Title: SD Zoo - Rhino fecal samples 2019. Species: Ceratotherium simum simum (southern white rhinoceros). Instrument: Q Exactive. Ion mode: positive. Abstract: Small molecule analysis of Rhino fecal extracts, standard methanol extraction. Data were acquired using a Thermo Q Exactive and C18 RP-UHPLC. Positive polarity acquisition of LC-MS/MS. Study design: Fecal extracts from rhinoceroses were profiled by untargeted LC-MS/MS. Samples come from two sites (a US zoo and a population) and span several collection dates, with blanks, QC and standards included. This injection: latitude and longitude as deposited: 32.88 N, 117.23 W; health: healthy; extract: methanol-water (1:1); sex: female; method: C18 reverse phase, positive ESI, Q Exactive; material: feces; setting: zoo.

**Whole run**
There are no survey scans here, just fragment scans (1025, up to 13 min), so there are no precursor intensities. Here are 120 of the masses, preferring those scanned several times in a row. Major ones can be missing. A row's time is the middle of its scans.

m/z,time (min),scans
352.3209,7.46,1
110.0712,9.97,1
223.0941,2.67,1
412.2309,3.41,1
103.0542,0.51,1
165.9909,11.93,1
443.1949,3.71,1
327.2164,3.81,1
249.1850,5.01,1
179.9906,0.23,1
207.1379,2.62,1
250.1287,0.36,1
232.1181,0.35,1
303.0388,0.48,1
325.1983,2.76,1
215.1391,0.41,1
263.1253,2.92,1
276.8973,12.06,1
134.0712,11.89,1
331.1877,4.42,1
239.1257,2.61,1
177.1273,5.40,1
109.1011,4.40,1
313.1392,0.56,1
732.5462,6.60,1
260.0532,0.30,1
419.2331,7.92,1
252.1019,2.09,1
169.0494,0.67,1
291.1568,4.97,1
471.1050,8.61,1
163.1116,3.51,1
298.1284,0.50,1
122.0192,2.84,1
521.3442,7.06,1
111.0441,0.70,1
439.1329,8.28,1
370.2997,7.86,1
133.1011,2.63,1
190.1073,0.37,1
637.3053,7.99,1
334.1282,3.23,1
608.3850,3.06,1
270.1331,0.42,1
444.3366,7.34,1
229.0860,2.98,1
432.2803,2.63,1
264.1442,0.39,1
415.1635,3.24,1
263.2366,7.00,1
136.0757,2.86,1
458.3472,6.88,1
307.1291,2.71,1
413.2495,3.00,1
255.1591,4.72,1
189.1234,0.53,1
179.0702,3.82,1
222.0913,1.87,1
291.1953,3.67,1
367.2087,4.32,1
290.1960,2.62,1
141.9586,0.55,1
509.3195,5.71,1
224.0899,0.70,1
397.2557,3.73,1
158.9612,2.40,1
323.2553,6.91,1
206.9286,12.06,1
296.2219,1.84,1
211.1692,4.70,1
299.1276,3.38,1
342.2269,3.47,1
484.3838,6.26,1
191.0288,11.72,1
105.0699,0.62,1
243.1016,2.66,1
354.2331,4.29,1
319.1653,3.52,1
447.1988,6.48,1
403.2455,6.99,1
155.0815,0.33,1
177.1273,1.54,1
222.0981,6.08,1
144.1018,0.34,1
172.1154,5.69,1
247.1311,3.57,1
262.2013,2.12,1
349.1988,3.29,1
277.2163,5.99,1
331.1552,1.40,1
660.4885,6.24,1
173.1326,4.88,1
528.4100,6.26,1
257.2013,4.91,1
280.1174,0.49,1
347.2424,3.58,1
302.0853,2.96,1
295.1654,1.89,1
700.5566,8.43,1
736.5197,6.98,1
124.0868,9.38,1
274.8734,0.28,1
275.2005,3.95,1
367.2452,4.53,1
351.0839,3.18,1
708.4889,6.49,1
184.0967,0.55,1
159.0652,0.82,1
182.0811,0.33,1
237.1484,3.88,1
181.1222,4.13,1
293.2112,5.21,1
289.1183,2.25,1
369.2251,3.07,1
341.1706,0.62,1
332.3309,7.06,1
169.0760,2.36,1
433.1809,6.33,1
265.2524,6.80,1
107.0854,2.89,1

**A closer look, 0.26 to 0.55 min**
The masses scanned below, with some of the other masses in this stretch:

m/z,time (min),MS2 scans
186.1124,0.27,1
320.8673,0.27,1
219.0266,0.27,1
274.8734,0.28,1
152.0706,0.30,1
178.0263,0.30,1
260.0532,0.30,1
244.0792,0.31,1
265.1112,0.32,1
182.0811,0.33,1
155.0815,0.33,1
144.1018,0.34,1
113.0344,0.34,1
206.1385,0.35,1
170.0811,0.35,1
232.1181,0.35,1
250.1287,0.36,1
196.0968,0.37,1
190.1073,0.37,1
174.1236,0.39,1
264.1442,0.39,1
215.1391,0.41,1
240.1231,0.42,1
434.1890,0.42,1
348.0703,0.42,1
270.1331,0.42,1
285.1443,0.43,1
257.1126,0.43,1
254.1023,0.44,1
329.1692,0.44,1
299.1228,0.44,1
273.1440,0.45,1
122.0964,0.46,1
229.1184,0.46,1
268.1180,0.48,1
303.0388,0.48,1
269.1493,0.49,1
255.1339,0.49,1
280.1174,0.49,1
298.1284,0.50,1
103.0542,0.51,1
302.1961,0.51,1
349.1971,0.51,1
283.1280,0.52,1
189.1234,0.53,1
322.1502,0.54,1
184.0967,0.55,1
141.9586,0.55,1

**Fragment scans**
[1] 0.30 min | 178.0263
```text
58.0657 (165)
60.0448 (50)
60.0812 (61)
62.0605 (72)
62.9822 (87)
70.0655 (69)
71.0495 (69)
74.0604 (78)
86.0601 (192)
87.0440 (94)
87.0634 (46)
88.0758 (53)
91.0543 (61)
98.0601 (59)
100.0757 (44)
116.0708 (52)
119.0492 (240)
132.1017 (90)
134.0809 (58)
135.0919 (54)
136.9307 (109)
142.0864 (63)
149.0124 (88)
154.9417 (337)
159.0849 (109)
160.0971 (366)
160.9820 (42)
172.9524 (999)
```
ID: Small ions: 98.0601 C5H8NO+, 87.0440 C4H7O2+, 86.0601 C4H8NO+, 74.0604 C3H8NO+, 71.0495 C4H7O+, 70.0655 C4H8N+, 62.0605 C2H8NO+, 58.0657 C3H8N+. No formula scored well. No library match.

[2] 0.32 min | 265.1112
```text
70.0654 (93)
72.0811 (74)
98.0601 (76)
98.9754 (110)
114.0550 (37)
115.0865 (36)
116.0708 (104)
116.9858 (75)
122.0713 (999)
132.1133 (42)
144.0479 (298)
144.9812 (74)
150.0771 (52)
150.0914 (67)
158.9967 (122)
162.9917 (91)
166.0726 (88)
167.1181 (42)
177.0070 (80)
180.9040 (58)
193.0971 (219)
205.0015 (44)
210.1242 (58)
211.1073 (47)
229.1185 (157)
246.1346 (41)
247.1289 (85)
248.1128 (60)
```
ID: Tentative composition C12H17N4OS+. Likely class: Diazines.
Peak formulas, by exact mass:
- m/z 70.0654 C4H8N+
- m/z 72.0811 C4H10N+
- m/z 98.0601 C5H8NO+
- m/z 122.0713 C6H8N3+
- m/z 144.0479 C6H10NOS+
- m/z 150.0914 C9H12NO+
- m/z 167.1181 C9H15N2O+

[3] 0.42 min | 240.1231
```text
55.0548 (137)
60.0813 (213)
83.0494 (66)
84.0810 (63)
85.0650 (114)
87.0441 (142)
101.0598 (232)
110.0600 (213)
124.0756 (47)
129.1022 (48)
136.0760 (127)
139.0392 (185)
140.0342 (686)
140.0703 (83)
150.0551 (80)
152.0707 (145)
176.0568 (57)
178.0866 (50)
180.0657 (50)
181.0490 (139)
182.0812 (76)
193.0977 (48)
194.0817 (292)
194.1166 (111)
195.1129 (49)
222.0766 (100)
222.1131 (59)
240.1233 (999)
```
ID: The ion is C12H18NO4+.
Peak formulas, by exact mass:
- m/z 55.0548 C4H7+
- m/z 60.0813 C3H10N+
- m/z 83.0494 C5H7O+
- m/z 84.0810 C5H10N+
- m/z 85.0650 C5H9O+
- m/z 87.0441 C4H7O2+
- m/z 101.0598 C5H9O2+
- m/z 110.0600 C6H8NO+
- m/z 124.0756 C7H10NO+
- m/z 136.0760 C8H10NO+
- m/z 139.0392 C7H7O3+
- m/z 140.0342 C6H6NO3+
- m/z 140.0703 C7H10NO2+
- m/z 150.0551 C8H8NO2+
- m/z 152.0707 C8H10NO2+
- m/z 178.0866 C10H12NO2+
- m/z 180.0657 C9H10NO3+
- m/z 181.0490 C9H9O4+
- m/z 182.0812 C9H12NO3+
- m/z 194.0817 C10H12NO3+
- m/z 222.1131 C12H16NO3+
- m/z 240.1233 precursor

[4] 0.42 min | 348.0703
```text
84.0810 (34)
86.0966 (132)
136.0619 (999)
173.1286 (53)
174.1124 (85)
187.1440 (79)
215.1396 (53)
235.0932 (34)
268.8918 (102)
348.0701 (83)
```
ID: Level 3: C10H14N5O7P | [M+H]+ | adenosine 5'-monophosphate or isomer | Nc1ncnc2c1ncn2C1OC(COP(=O)(O)O)C(O)C1O Ambiguous: 3'-AMP (Nc1ncnc2c1ncn2C1OC(CO)C(OP(=O)(O)O)C1O) fits too.
Peak formulas, by exact mass:
- m/z 136.0619 C5H6N5+
- m/z 348.0701 precursor

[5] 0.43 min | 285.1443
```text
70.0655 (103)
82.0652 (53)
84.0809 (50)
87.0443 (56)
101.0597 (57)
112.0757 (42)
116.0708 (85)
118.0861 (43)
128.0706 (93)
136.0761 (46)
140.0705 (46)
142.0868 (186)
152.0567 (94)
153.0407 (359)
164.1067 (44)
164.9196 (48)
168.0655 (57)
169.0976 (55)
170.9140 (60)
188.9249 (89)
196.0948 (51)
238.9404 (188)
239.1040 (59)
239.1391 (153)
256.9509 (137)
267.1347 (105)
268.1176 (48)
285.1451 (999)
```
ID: Tentative composition C13H21N2O5+. This scan alone may not settle the call.
Peak formulas, by exact mass:
- m/z 70.0655 C4H8N+
- m/z 82.0652 C5H8N+
- m/z 84.0809 C5H10N+
- m/z 87.0443 C4H7O2+
- m/z 101.0597 C5H9O2+
- m/z 112.0757 C6H10NO+
- m/z 116.0708 C5H10NO2+
- m/z 118.0861 C5H12NO2+
- m/z 128.0706 C6H10NO2+
- m/z 136.0761 C8H10NO+
- m/z 140.0705 C7H10NO2+
- m/z 142.0868 C7H12NO2+
- m/z 164.1067 C10H14NO+
- m/z 168.0655 C8H10NO3+
- m/z 169.0976 C8H13N2O2+
- m/z 239.1391 C12H19N2O3+
- m/z 267.1347 C13H19N2O4+
- m/z 268.1176 C13H18NO5+
- m/z 285.1451 precursor

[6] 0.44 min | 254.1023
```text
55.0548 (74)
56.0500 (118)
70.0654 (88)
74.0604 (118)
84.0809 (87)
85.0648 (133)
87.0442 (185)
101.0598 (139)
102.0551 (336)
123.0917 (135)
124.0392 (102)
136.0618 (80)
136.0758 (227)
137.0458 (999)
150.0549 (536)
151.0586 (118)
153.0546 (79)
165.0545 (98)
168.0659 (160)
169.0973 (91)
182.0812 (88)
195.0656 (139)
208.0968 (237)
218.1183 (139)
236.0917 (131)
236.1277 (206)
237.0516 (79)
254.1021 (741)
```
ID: Tentative composition C12H16NO5+.
Peak formulas, by exact mass:
- m/z 55.0548 C4H7+
- m/z 56.0500 C3H6N+
- m/z 70.0654 C4H8N+
- m/z 74.0604 C3H8NO+
- m/z 84.0809 C5H10N+
- m/z 85.0648 C5H9O+
- m/z 87.0442 C4H7O2+
- m/z 101.0598 C5H9O2+
- m/z 102.0551 C4H8NO2+
- m/z 124.0392 C6H6NO2+
- m/z 136.0758 C8H10NO+
- m/z 150.0549 C8H8NO2+
- m/z 153.0546 C8H9O3+
- m/z 165.0545 C9H9O3+
- m/z 168.0659 C8H10NO3+
- m/z 182.0812 C9H12NO3+
- m/z 195.0656 C10H11O4+
- m/z 208.0968 C11H14NO3+
- m/z 236.0917 C12H14NO4+
- m/z 254.1021 precursor

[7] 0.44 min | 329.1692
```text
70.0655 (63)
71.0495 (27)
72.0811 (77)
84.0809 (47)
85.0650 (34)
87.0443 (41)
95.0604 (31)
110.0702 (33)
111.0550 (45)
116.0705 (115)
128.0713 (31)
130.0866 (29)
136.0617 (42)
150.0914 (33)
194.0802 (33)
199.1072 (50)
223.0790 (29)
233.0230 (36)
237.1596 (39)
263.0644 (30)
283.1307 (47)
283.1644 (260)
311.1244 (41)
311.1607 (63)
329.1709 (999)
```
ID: Losses from the precursor: CH2O2 to 283.1644. Small ions: 150.0914 C9H12NO+, 136.0617 C5H6N5+, 130.0866 C6H12NO2+, 116.0705 C5H10NO2+, 111.0550 C5H7N2O+, 95.0604 C5H7N2+, 87.0443 C4H7O2+, 85.0650 C5H9O+, 84.0809 C5H10N+, 72.0811 C4H10N+, 71.0495 C4H7O+, 70.0655 C4H8N+. Commonly read as 136.0617 (protonated adenine), 84.0809 (lysine or pipecolate immonium), 70.0655 (proline immonium), though other structures fit. No formula scored well. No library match.

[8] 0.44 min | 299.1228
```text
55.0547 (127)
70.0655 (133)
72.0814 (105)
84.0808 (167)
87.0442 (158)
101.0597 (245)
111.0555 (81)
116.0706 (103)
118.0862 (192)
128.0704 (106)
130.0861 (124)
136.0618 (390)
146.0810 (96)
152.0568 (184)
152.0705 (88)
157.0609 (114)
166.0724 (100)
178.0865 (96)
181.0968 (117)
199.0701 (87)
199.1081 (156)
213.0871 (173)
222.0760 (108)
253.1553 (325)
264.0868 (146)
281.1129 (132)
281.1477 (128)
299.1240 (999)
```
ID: Tentative composition C13H19N2O6+. This ion alone may not settle the call.
Peak formulas, by exact mass:
- m/z 55.0547 C4H7+
- m/z 70.0655 C4H8N+
- m/z 72.0814 C4H10N+
- m/z 84.0808 C5H10N+
- m/z 87.0442 C4H7O2+
- m/z 101.0597 C5H9O2+
- m/z 111.0555 C5H7N2O+
- m/z 116.0706 C5H10NO2+
- m/z 118.0862 C5H12NO2+
- m/z 128.0704 C6H10NO2+
- m/z 130.0861 C6H12NO2+
- m/z 146.0810 C6H12NO3+
- m/z 152.0705 C8H10NO2+
- m/z 157.0609 C6H9N2O3+
- m/z 178.0865 C10H12NO2+
- m/z 181.0968 C9H13N2O2+
- m/z 199.1081 C9H15N2O3+
- m/z 213.0871 C9H13N2O4+
- m/z 222.0760 C11H12NO4+
- m/z 264.0868 C13H14NO5+
- m/z 281.1129 C13H17N2O5+
- m/z 299.1240 precursor

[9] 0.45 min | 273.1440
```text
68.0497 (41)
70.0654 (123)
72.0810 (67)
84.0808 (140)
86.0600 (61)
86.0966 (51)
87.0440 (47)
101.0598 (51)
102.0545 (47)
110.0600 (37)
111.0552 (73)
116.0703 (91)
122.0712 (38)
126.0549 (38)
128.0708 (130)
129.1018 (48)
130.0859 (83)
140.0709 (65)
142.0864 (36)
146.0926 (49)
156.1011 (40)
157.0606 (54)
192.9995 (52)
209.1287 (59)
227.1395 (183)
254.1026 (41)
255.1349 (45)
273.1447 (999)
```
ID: Tentative composition C12H21N2O5+.
Peak formulas, by exact mass:
- m/z 68.0497 C4H6N+
- m/z 70.0654 C4H8N+
- m/z 72.0810 C4H10N+
- m/z 84.0808 C5H10N+
- m/z 86.0600 C4H8NO+
- m/z 86.0966 C5H12N+
- m/z 87.0440 C4H7O2+
- m/z 101.0598 C5H9O2+
- m/z 102.0545 C4H8NO2+
- m/z 110.0600 C6H8NO+
- m/z 111.0552 C5H7N2O+
- m/z 116.0703 C5H10NO2+
- m/z 126.0549 C6H8NO2+
- m/z 128.0708 C6H10NO2+
- m/z 129.1018 C6H13N2O+
- m/z 130.0859 C6H12NO2+
- m/z 140.0709 C7H10NO2+
- m/z 142.0864 C7H12NO2+
- m/z 156.1011 C8H14NO2+
- m/z 157.0606 C6H9N2O3+
- m/z 209.1287 C11H17N2O2+
- m/z 227.1395 C11H19N2O3+
- m/z 255.1349 C12H19N2O4+
- m/z 273.1447 precursor

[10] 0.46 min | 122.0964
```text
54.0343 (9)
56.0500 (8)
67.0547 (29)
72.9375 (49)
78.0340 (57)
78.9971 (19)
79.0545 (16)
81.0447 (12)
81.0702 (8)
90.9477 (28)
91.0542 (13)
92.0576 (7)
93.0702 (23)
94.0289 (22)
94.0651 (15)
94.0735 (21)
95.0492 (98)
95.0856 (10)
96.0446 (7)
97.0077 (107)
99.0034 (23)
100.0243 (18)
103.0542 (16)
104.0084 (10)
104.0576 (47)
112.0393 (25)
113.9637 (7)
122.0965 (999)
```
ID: Tentative composition C8H12N+. This scan alone may not settle the call.

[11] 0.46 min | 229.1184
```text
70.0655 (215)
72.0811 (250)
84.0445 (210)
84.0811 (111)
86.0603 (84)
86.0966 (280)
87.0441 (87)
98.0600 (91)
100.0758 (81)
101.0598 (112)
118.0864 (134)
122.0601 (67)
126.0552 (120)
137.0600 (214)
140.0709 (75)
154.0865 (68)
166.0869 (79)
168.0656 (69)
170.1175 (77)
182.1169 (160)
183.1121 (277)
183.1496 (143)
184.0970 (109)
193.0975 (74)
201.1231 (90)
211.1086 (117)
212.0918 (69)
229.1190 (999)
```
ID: Likely formula C10H16N2O4 ([M+H]+, ion C10H17N2O4+). Likely class: Carboxylic acids and derivatives.
Peak formulas, by exact mass:
- m/z 70.0655 C4H8N+
- m/z 72.0811 C4H10N+
- m/z 84.0445 C4H6NO+
- m/z 84.0811 C5H10N+
- m/z 86.0603 C4H8NO+
- m/z 86.0966 C5H12N+
- m/z 87.0441 C4H7O2+
- m/z 98.0600 C5H8NO+
- m/z 100.0758 C5H10NO+
- m/z 101.0598 C5H9O2+
- m/z 118.0864 C5H12NO2+
- m/z 122.0601 C7H8NO+
- m/z 126.0552 C6H8NO2+
- m/z 137.0600 C8H9O2+
- m/z 140.0709 C7H10NO2+
- m/z 154.0865 C8H12NO2+
- m/z 166.0869 C9H12NO2+
- m/z 168.0656 C8H10NO3+
- m/z 170.1175 C9H16NO2+
- m/z 183.1121 C9H15N2O2+
- m/z 184.0970 C9H14NO3+
- m/z 193.0975 C10H13N2O2+
- m/z 201.1231 C9H17N2O3+
- m/z 211.1086 C10H15N2O3+
- m/z 212.0918 C10H14NO4+
- m/z 229.1190 precursor

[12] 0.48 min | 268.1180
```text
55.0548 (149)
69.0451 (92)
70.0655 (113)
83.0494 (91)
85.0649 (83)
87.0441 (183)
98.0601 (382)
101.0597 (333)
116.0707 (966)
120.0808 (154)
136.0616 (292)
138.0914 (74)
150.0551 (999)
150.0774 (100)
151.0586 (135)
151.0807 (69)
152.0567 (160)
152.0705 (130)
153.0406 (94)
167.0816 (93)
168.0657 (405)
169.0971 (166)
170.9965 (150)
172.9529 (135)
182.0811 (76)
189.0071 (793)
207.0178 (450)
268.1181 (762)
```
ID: Likely formula C13H17NO5 ([M+H]+, ion C13H18NO5+). This scan alone may not settle the call.
Peak formulas, by exact mass:
- m/z 55.0548 C4H7+
- m/z 70.0655 C4H8N+
- m/z 83.0494 C5H7O+
- m/z 85.0649 C5H9O+
- m/z 87.0441 C4H7O2+
- m/z 98.0601 C5H8NO+
- m/z 101.0597 C5H9O2+
- m/z 116.0707 C5H10NO2+
- m/z 120.0808 C8H10N+
- m/z 138.0914 C8H12NO+
- m/z 150.0551 C8H8NO2+
- m/z 152.0705 C8H10NO2+
- m/z 168.0657 C8H10NO3+
- m/z 182.0811 C9H12NO3+
- m/z 268.1181 precursor

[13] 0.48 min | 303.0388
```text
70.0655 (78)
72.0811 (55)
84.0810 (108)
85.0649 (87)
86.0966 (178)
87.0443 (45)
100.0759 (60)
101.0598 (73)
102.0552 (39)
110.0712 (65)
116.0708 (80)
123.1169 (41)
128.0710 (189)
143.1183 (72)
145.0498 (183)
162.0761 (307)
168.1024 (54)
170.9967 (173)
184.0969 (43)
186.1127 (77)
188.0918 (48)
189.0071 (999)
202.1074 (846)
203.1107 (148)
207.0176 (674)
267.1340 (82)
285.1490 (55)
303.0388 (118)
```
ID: Losses from the precursor: C5H8O4 to 170.9967. Small ions: 145.0498 C6H9O4+, 128.0710 C6H10NO2+, 116.0708 C5H10NO2+, 110.0712 C5H8N3+, 101.0598 C5H9O2+, 100.0759 C5H10NO+, 86.0966 C5H12N+, 85.0649 C5H9O+, 84.0810 C5H10N+, 72.0811 C4H10N+, 70.0655 C4H8N+. Commonly read as 86.0966 (leucine or isoleucine immonium), though other structures fit. No formula scored well. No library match.

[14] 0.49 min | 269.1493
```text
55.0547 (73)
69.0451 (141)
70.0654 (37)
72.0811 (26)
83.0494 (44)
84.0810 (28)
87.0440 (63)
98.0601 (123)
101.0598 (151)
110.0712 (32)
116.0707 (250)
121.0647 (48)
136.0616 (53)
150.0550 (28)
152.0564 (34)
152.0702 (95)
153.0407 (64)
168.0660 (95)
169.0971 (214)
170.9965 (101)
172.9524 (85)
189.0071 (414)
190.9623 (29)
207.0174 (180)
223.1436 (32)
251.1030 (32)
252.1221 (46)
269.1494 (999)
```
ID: Tentative composition C13H21N2O4+. This scan alone may not settle the call.
Peak formulas, by exact mass:
- m/z 55.0547 C4H7+
- m/z 69.0451 C3H5N2+
- m/z 70.0654 C4H8N+
- m/z 72.0811 C4H10N+
- m/z 83.0494 C5H7O+
- m/z 84.0810 C5H10N+
- m/z 87.0440 C4H7O2+
- m/z 98.0601 C5H8NO+
- m/z 101.0598 C5H9O2+
- m/z 116.0707 C5H10NO2+
- m/z 121.0647 C8H9O+
- m/z 150.0550 C8H8NO2+
- m/z 152.0702 C8H10NO2+
- m/z 168.0660 C8H10NO3+
- m/z 169.0971 C8H13N2O2+
- m/z 223.1436 C12H19N2O2+
- m/z 252.1221 C13H18NO4+
- m/z 269.1494 precursor

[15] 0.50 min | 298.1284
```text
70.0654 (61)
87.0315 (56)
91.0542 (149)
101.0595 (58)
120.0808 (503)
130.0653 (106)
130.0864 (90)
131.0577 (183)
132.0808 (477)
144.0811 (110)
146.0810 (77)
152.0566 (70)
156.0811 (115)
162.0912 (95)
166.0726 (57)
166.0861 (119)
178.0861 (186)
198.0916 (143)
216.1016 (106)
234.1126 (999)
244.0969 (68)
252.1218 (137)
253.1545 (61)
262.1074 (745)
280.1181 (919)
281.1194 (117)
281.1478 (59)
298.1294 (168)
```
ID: Likely formula C14H19NO6 ([M+H]+, ion C14H20NO6+). Likely class: Carboxylic acids and derivatives.
Structure candidates for C14H19NO6 [M+H]+, most likely first:
- O=C(O)C(Cc1ccccc1)NCC1(O)OCC(O)C1O, p=24%
- O=C(O)C(Cc1ccccc1)NCC(=O)C(O)C(O)CO, p=19%
- other, p=57%
Peak formulas, by exact mass:
- m/z 70.0654 C4H8N+
- m/z 91.0542 C7H7+
- m/z 101.0595 C5H9O2+
- m/z 120.0808 C8H10N+
- m/z 130.0653 C9H8N+
- m/z 130.0864 C6H12NO2+
- m/z 132.0808 C9H10N+
- m/z 144.0811 C10H10N+
- m/z 146.0810 C6H12NO3+
- m/z 156.0811 C11H10N+
- m/z 162.0912 C10H12NO+
- m/z 166.0861 C9H12NO2+
- m/z 178.0861 C10H12NO2+
- m/z 198.0916 C13H12NO+
- m/z 216.1016 C13H14NO2+
- m/z 234.1126 C13H16NO3+
- m/z 244.0969 C14H14NO3+
- m/z 262.1074 C14H16NO4+
- m/z 280.1181 C14H18NO5+
- m/z 298.1294 precursor

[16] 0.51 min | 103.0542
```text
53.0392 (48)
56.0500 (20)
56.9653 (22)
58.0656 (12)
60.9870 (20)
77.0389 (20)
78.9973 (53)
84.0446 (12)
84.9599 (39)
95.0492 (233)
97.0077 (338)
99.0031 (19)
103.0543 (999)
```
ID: The ion is C8H7+. May be an in-source fragment.

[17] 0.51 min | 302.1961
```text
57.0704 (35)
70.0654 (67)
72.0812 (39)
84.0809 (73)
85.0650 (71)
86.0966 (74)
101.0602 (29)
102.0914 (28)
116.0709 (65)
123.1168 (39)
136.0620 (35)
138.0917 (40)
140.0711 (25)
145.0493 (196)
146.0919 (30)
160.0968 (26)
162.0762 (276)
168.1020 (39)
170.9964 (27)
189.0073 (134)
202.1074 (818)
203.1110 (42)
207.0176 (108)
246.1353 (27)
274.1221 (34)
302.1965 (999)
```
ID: [M+H]+ of C15H27NO5; best candidate, uncertain: CC1(C)CC(O)CC(C)(C)N1CCOC(=O)CCC(=O)O.
Structure candidates for C15H27NO5 [M+H]+, most likely first:
- CC1(C)CC(O)CC(C)(C)N1CCOC(=O)CCC(=O)O, p=70%
- other, p=30%
Peak formulas, by exact mass:
- m/z 57.0704 C4H9+
- m/z 70.0654 C4H8N+
- m/z 72.0812 C4H10N+
- m/z 84.0809 C5H10N+
- m/z 85.0650 C5H9O+
- m/z 86.0966 C5H12N+
- m/z 116.0709 C5H10NO2+
- m/z 123.1168 C9H15+
- m/z 138.0917 C8H12NO+
- m/z 145.0493 C6H9O4+
- m/z 162.0762 C6H12NO4+
- m/z 168.1020 C9H14NO2+
- m/z 202.1074 C9H16NO4+
- m/z 302.1965 precursor

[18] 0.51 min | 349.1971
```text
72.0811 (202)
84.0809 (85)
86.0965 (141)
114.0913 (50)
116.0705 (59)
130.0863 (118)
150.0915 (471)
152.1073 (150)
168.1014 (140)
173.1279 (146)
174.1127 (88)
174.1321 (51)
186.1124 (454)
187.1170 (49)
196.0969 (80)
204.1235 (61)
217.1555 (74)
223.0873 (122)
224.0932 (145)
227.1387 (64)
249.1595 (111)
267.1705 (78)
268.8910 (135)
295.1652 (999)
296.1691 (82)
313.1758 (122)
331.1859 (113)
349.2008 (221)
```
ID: Likely formula C15H28N2O7 ([M+H]+, ion C15H29N2O7+). Likely class: Carboxylic acids and derivatives.
Peak formulas, by exact mass:
- m/z 72.0811 C4H10N+
- m/z 84.0809 C5H10N+
- m/z 86.0965 C5H12N+
- m/z 114.0913 C6H12NO+
- m/z 116.0705 C5H10NO2+
- m/z 130.0863 C6H12NO2+
- m/z 150.0915 C9H12NO+
- m/z 152.1073 C9H14NO+
- m/z 168.1014 C9H14NO2+
- m/z 173.1279 C8H17N2O2+
- m/z 174.1127 C8H16NO3+
- m/z 186.1124 C9H16NO3+
- m/z 204.1235 C9H18NO4+
- m/z 217.1555 C10H21N2O3+
- m/z 227.1387 C11H19N2O3+
- m/z 249.1595 C14H21N2O2+
- m/z 267.1705 C14H23N2O3+
- m/z 295.1652 C15H23N2O4+
- m/z 313.1758 C15H25N2O5+
- m/z 331.1859 C15H27N2O6+
- m/z 349.2008 precursor

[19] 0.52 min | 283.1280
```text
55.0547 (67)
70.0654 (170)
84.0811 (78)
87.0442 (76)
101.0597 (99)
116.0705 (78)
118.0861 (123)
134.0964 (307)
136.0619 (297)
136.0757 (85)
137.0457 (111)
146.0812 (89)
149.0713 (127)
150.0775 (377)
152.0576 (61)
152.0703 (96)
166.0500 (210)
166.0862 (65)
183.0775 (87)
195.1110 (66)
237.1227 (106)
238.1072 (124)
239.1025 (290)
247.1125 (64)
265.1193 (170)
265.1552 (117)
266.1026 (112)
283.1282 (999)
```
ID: Tentative composition C13H19N2O5+. This scan alone may not settle the call.
Peak formulas, by exact mass:
- m/z 55.0547 C4H7+
- m/z 70.0654 C4H8N+
- m/z 84.0811 C5H10N+
- m/z 87.0442 C4H7O2+
- m/z 101.0597 C5H9O2+
- m/z 116.0705 C5H10NO2+
- m/z 118.0861 C5H12NO2+
- m/z 134.0964 C9H12N+
- m/z 136.0757 C8H10NO+
- m/z 146.0812 C6H12NO3+
- m/z 149.0713 C8H9N2O+
- m/z 152.0576 C7H8N2O2+•
- m/z 152.0703 C8H10NO2+
- m/z 166.0500 C8H8NO3+
- m/z 166.0862 C9H12NO2+
- m/z 237.1227 C12H17N2O3+
- m/z 238.1072 C12H16NO4+
- m/z 239.1025 C11H15N2O4+
- m/z 265.1193 C13H17N2O4+
- m/z 266.1026 C13H16NO5+
- m/z 283.1282 precursor

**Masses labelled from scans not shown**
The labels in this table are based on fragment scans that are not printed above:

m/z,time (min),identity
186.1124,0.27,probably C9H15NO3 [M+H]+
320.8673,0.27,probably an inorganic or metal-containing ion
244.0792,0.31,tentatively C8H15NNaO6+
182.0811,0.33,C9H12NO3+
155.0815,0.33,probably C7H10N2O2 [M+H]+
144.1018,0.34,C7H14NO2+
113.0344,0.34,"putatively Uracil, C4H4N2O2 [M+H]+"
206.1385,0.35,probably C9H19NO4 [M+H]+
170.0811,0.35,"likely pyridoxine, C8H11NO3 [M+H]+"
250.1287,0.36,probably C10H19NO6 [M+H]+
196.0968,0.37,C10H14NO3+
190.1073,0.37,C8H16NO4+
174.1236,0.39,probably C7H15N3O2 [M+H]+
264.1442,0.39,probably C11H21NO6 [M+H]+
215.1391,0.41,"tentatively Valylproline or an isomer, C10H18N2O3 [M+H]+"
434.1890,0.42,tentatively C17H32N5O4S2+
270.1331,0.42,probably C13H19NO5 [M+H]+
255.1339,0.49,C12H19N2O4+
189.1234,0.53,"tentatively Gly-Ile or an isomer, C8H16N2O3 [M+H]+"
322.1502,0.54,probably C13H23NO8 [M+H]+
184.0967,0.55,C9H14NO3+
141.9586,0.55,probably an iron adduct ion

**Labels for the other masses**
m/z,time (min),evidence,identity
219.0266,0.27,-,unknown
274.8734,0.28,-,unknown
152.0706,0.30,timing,probably [M+H-H2O]+ of the molecule that gives 170.0811 (likely pyridoxine)
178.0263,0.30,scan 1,unknown
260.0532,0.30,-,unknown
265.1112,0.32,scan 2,tentatively C12H17N4OS+
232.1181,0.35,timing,probably [M+H-H2O]+ of the molecule that gives 250.1287 (C10H19NO6)
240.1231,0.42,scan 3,C12H18NO4+
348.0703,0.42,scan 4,"tentatively adenosine 5'-monophosphate or an isomer, C10H14N5O7P [M+H]+"
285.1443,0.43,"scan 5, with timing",probably [M+NH4]+ of the molecule that gives 268.1180 (C13H17NO5)
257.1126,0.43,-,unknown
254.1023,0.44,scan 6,tentatively C12H16NO5+
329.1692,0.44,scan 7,unknown
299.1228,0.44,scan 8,tentatively C13H19N2O6+
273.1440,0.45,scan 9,tentatively C12H21N2O5+
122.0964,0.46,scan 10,tentatively C8H12N+
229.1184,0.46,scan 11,probably C10H16N2O4 [M+H]+
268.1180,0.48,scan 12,probably C13H17NO5 [M+H]+
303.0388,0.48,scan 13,unknown
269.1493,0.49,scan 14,tentatively C13H21N2O4+
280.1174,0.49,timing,probably [M+H-H2O]+ of the molecule that gives 298.1284 (C14H19NO6)
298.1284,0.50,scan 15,probably C14H19NO6 [M+H]+
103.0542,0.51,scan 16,probably C8H7+
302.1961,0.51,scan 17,"tentatively CC1(C)CC(O)CC(C)(C)N1CCOC(=O)CCC(=O)O, C15H27NO5 [M+H]+, usually a lab contaminant"
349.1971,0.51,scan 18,probably C15H28N2O7 [M+H]+
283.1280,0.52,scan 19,tentatively C13H19N2O5+

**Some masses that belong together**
- At 0.35 min, 2 masses probably come from one molecule, likely pyridoxine (C8H11NO3): 170.0811 [M+H]+ and 152.0706 [M+H-H2O]+.
- At 0.36 min, 2 masses probably come from one molecule, C10H19NO6: 250.1287 [M+H]+ and 232.1181 [M+H-H2O]+.
- At 0.48 min, 2 masses probably come from one molecule, C13H17NO5: 268.1180 [M+H]+ and 285.1443 [M+NH4]+.
- At 0.50 min, 2 masses probably come from one molecule, C14H19NO6: 298.1284 [M+H]+ and 280.1174 [M+H-H2O]+.